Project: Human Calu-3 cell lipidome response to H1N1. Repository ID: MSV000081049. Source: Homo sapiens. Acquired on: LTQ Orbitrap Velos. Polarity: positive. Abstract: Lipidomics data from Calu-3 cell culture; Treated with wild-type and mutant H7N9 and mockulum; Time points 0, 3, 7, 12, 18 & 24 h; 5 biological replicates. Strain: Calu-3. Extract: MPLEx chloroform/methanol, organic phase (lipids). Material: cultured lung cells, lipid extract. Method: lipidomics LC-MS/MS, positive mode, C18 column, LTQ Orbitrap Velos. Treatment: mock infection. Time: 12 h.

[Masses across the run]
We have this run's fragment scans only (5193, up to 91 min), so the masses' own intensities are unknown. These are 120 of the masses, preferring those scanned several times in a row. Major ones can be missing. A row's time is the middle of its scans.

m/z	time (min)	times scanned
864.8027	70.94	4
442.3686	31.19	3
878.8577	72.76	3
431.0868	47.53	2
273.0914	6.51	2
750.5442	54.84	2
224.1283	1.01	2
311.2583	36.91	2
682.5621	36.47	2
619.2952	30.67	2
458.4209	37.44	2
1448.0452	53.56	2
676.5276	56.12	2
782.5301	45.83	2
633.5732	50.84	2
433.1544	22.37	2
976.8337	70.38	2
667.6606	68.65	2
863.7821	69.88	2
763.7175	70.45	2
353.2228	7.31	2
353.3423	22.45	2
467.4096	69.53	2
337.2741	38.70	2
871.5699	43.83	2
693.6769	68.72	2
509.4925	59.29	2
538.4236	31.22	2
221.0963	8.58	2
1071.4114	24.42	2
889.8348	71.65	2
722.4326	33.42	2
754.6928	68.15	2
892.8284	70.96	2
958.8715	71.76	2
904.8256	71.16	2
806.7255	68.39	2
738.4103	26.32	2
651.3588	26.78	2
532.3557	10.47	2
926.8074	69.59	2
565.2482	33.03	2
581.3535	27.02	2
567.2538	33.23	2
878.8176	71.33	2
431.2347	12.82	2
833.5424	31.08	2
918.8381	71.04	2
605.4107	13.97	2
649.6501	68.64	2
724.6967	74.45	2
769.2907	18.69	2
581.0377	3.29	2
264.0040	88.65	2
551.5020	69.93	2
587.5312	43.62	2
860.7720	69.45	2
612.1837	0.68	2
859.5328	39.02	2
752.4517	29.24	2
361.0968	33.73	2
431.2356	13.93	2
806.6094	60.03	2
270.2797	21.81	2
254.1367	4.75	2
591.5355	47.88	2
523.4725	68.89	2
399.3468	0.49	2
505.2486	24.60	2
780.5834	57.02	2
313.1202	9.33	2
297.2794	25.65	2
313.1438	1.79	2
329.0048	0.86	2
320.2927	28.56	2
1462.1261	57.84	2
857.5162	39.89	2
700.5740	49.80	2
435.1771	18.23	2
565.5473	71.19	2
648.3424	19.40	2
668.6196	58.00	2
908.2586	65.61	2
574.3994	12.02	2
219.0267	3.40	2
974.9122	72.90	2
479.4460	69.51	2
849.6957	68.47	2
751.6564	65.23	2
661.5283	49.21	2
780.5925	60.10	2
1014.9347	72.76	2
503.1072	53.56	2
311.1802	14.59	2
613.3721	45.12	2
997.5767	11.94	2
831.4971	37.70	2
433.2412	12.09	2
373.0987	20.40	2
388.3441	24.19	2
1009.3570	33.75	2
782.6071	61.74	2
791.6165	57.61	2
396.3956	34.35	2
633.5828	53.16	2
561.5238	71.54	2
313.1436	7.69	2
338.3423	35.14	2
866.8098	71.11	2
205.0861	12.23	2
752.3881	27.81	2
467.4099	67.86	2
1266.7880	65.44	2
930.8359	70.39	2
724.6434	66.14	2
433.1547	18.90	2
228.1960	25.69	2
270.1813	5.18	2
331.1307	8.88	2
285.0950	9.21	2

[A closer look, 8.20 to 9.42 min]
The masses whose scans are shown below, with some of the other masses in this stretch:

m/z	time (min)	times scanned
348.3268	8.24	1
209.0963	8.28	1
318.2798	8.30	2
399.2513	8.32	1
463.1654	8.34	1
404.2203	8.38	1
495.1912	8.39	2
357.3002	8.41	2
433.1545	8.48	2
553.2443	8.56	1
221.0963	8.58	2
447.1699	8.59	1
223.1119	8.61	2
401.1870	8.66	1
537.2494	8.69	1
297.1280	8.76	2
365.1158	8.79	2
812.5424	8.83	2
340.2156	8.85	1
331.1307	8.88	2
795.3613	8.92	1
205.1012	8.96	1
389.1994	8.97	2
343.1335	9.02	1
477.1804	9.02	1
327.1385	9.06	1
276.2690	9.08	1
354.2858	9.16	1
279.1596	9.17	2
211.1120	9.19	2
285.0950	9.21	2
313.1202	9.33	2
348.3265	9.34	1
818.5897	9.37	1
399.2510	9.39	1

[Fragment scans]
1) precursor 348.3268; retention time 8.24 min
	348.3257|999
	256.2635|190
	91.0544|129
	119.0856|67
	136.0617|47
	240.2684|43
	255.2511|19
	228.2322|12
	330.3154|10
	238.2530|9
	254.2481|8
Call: Composition C23H42NO+; not identified further. Confidence 1.00. Likely class: Benzene and substituted derivatives.
Peak assignments: m/z 348.3257 C23H42NO+ precursor | m/z 330.3154 C23H40N+ loss of H2O | m/z 256.2635 C16H34NO+ loss of C7H8 | m/z 254.2481 C16H32NO+ loss of C7H10 | m/z 240.2684 C16H34N+ | m/z 238.2530 C16H32N+ | m/z 228.2322 C14H30NO+ | m/z 119.0856 C9H11+ | m/z 91.0544 C7H7+

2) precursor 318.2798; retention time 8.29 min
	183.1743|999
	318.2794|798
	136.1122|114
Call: Composition C21H36NO+; not identified further. Confidence 0.99.
Peak assignments: m/z 318.2794 C21H36NO+ precursor | m/z 183.1743 C12H23O+ | m/z 136.1122 C9H14N+

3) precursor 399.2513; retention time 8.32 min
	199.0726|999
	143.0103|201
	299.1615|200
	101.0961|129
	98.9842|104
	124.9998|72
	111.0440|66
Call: Tentative: Tri(butoxyethyl)phosphate (C18H39O7P, [M+H]+), CCCCOCCOP(=O)(OCCOCCCC)OCCOCCCC, or a close isomer.
Peak assignments: m/z 299.1615 C12H28O6P+ | m/z 199.0726 C6H16O5P+ | m/z 143.0103 C2H8O5P+ | m/z 124.9998 C2H6O4P+

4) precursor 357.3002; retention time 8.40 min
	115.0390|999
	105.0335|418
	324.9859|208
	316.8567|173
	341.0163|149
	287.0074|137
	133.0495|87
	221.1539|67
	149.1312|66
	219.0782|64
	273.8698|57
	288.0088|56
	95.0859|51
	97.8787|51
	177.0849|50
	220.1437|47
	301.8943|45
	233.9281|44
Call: Ion C21H41O4+, likely [M+H]+ of C21H40O4; structure open. Confidence 0.91. Likely class: Fatty Acyls.
Peak assignments: m/z 133.0495 C5H9O4+ | m/z 115.0390 C5H7O3+ | m/z 105.0335 C7H5O+ | m/z 95.0859 C7H11+

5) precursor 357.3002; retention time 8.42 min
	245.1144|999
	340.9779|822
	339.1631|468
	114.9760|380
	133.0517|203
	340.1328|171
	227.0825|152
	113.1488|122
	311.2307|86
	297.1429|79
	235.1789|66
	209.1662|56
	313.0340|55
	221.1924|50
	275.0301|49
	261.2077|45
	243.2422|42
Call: Composition C21H41O4+; not identified further. A better scan would help confirm this. Much of the strong signal is not assigned to this ion.

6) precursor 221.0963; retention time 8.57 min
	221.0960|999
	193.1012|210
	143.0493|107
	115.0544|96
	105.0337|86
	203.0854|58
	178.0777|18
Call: Composition C16H13O+; not identified further. Confidence 1.00.
Peak assignments: m/z 221.0960 C16H13O+ precursor | m/z 203.0854 C16H11+ loss of H2O | m/z 193.1012 C15H13+ loss of CO | m/z 143.0493 C10H7O+ loss of C6H6 | m/z 115.0544 C9H7+ | m/z 105.0337 C7H5O+

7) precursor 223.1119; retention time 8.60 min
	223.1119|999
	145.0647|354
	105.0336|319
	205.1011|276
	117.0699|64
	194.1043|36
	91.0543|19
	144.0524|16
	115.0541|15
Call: Ion C16H15O+, likely [M+H]+ of C16H14O; structure open. Confidence 0.91.
Structure candidates for C16H14O [M+H]+, most likely first: Dypnone, CC(=CC(=O)c1ccccc1)c1ccccc1, p=0.27 | 2-methyl-1,3-diphenylprop-2-en-1-one, CC(=Cc1ccccc1)C(=O)c1ccccc1, p=0.04 | other, p=0.69
Peak assignments: m/z 223.1119 C16H15O+ precursor | m/z 205.1011 C16H13+ loss of H2O | m/z 145.0647 C10H9O+ loss of C6H6 | m/z 117.0699 C9H9+ | m/z 115.0541 C9H7+ | m/z 105.0336 C7H5O+ | m/z 91.0543 C7H7+

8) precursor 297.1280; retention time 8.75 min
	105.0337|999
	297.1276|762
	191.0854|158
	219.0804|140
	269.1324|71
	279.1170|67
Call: Composition C22H17O+; not identified further. Confidence 1.00.
Structure candidates, most likely first: O=C(C(=C=Cc1ccccc1)c1ccccc1)c1ccccc1 as [M+H]+ (in silico), p=0.07 | 4-hydroxy-1,4,4-triphenylbut-2-en-1-one, O=C(C=CC(O)(c1ccccc1)c1ccccc1)c1ccccc1 as [M+H-H2O]+, p=0.06 | other, p=0.87
Peak assignments: m/z 297.1276 C22H17O+ precursor | m/z 279.1170 C22H15+ loss of H2O | m/z 269.1324 C21H17+ loss of CO | m/z 219.0804 C16H11O+ loss of C6H6 | m/z 191.0854 C15H11+ | m/z 105.0337 C7H5O+

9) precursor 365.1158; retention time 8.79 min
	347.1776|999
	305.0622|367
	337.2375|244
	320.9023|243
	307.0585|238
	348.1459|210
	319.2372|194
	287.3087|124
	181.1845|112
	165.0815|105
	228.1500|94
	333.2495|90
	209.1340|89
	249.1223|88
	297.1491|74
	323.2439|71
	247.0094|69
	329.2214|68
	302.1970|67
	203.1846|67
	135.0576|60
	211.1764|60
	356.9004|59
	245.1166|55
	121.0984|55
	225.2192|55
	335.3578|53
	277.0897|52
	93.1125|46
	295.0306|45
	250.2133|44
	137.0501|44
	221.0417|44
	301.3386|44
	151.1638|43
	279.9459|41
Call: Ion formula probably C23H18NaO3+. This ion alone may not settle the call.

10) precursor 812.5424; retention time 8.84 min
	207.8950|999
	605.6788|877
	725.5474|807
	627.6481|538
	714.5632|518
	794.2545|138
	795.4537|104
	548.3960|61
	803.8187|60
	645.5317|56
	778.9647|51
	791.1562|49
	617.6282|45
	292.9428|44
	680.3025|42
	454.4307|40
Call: Ion formula probably C42H80NNaO10P+. Much of the strong signal is not assigned to this ion.

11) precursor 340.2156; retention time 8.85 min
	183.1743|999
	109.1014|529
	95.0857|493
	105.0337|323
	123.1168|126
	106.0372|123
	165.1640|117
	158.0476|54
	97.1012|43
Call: Low-mass fragments fit 165.1640 C12H21+, 123.1168 C9H15+, 109.1014 C8H13+, 95.0857 C7H11+. No confident formula. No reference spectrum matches.

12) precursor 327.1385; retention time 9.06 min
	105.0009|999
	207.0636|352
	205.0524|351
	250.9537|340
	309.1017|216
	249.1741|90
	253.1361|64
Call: Composition C23H19O2+; not identified further. A better scan would help confirm this. Much of the strong signal is not assigned to this ion.

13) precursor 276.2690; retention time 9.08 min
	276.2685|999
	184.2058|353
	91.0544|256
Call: Composition C19H34N+; not identified further. Confidence 1.00.
Peak assignments: m/z 276.2685 C19H34N+ precursor | m/z 184.2058 C12H26N+ loss of C7H8 | m/z 91.0544 C7H7+

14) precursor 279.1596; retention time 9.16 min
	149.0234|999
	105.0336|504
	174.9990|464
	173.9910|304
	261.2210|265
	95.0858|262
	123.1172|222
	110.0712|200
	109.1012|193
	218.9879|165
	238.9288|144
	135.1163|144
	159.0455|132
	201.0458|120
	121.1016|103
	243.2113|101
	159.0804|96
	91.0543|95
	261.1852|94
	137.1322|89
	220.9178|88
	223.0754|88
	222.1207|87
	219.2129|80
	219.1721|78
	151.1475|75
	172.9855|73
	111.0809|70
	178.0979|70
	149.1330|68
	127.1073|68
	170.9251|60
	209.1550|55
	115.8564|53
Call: Composition C16H23O4+; not identified further. Confidence 0.99.
Peak assignments: m/z 159.0804 C11H11O+ | m/z 151.1475 C11H19+ | m/z 149.1330 C11H17+ | m/z 149.0234 C8H5O3+ | m/z 137.1322 C10H17+ | m/z 135.1163 C10H15+ | m/z 123.1172 C9H15+ | m/z 121.1016 C9H13+ | m/z 111.0809 C7H11O+ | m/z 109.1012 C8H13+ | m/z 105.0336 C7H5O+ | m/z 95.0858 C7H11+ | m/z 91.0543 C7H7+

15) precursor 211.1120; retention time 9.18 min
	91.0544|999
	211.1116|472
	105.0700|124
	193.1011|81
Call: Ion C15H15O+, likely [M+H]+ of C15H14O; structure open. Confidence 0.99. Likely class: Linear 1,3-diarylpropanoids.
Peak assignments: m/z 211.1116 C15H15O+ precursor | m/z 193.1011 C15H13+ loss of H2O | m/z 105.0700 C8H9+ | m/z 91.0544 C7H7+

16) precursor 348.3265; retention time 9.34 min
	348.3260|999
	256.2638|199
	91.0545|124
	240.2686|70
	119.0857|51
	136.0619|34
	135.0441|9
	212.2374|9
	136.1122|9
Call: Composition C23H42NO+; not identified further. Confidence 1.00. Likely class: Benzene and substituted derivatives.
Peak assignments: m/z 348.3260 C23H42NO+ precursor | m/z 256.2638 C16H34NO+ loss of C7H8 | m/z 240.2686 C16H34N+ | m/z 212.2374 C14H30N+ | m/z 136.1122 C9H14N+ | m/z 119.0857 C9H11+ | m/z 91.0545 C7H7+

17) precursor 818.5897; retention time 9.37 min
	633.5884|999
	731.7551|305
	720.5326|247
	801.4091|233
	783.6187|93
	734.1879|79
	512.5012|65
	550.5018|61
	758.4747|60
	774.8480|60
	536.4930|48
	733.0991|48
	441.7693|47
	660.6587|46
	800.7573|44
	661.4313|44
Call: Ion formula probably C44H85NO10P+.

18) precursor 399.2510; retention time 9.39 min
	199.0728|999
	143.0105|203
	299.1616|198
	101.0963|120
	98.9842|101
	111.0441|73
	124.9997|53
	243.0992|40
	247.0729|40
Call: Tentative: Tri(butoxyethyl)phosphate (C18H39O7P, [M+H]+), CCCCOCCOP(=O)(OCCOCCCC)OCCOCCCC, or a close isomer.
Peak assignments: m/z 299.1616 C12H28O6P+ | m/z 243.0992 C8H20O6P+ | m/z 199.0728 C6H16O5P+ | m/z 143.0105 C2H8O5P+ | m/z 124.9997 C2H6O4P+ | m/z 101.0963 C6H13O+ | m/z 98.9842 H4O4P+

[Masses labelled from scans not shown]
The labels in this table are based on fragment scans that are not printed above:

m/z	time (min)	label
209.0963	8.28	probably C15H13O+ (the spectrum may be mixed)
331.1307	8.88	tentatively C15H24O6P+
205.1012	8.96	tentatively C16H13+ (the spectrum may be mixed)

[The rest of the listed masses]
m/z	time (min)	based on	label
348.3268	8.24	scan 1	C23H42NO+
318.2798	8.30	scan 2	C21H36NO+
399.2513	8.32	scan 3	tentatively Tri(butoxyethyl)phosphate or an isomer, C18H39O7P [M+H]+, usually a lab contaminant
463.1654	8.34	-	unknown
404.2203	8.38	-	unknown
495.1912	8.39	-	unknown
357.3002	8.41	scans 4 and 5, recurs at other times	probably C21H40O4 [M+H]+ (perhaps background, or a peak's tail)
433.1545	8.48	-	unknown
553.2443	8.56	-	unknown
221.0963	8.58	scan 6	C16H13O+
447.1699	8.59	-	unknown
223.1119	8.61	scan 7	probably C16H14O [M+H]+
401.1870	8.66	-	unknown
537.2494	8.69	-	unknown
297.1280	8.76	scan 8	C22H17O+
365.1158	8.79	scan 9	tentatively C23H18NaO3+
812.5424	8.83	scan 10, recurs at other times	tentatively C42H80NNaO10P+ (the spectrum may be mixed) (perhaps background, or a peak's tail)
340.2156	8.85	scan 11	unknown
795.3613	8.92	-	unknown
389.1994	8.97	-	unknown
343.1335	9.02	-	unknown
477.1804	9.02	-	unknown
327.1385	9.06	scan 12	probably C23H19O2+ (the spectrum may be mixed)
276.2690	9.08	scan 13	C19H34N+
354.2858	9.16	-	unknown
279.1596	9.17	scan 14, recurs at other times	C16H23O4+ (perhaps background, or a peak's tail)
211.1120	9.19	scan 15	probably C15H14O [M+H]+
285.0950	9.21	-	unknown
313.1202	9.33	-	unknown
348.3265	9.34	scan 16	C23H42NO+
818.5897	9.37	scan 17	tentatively C44H85NO10P+
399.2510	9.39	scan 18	tentatively Tri(butoxyethyl)phosphate or an isomer, C18H39O7P [M+H]+, usually a lab contaminant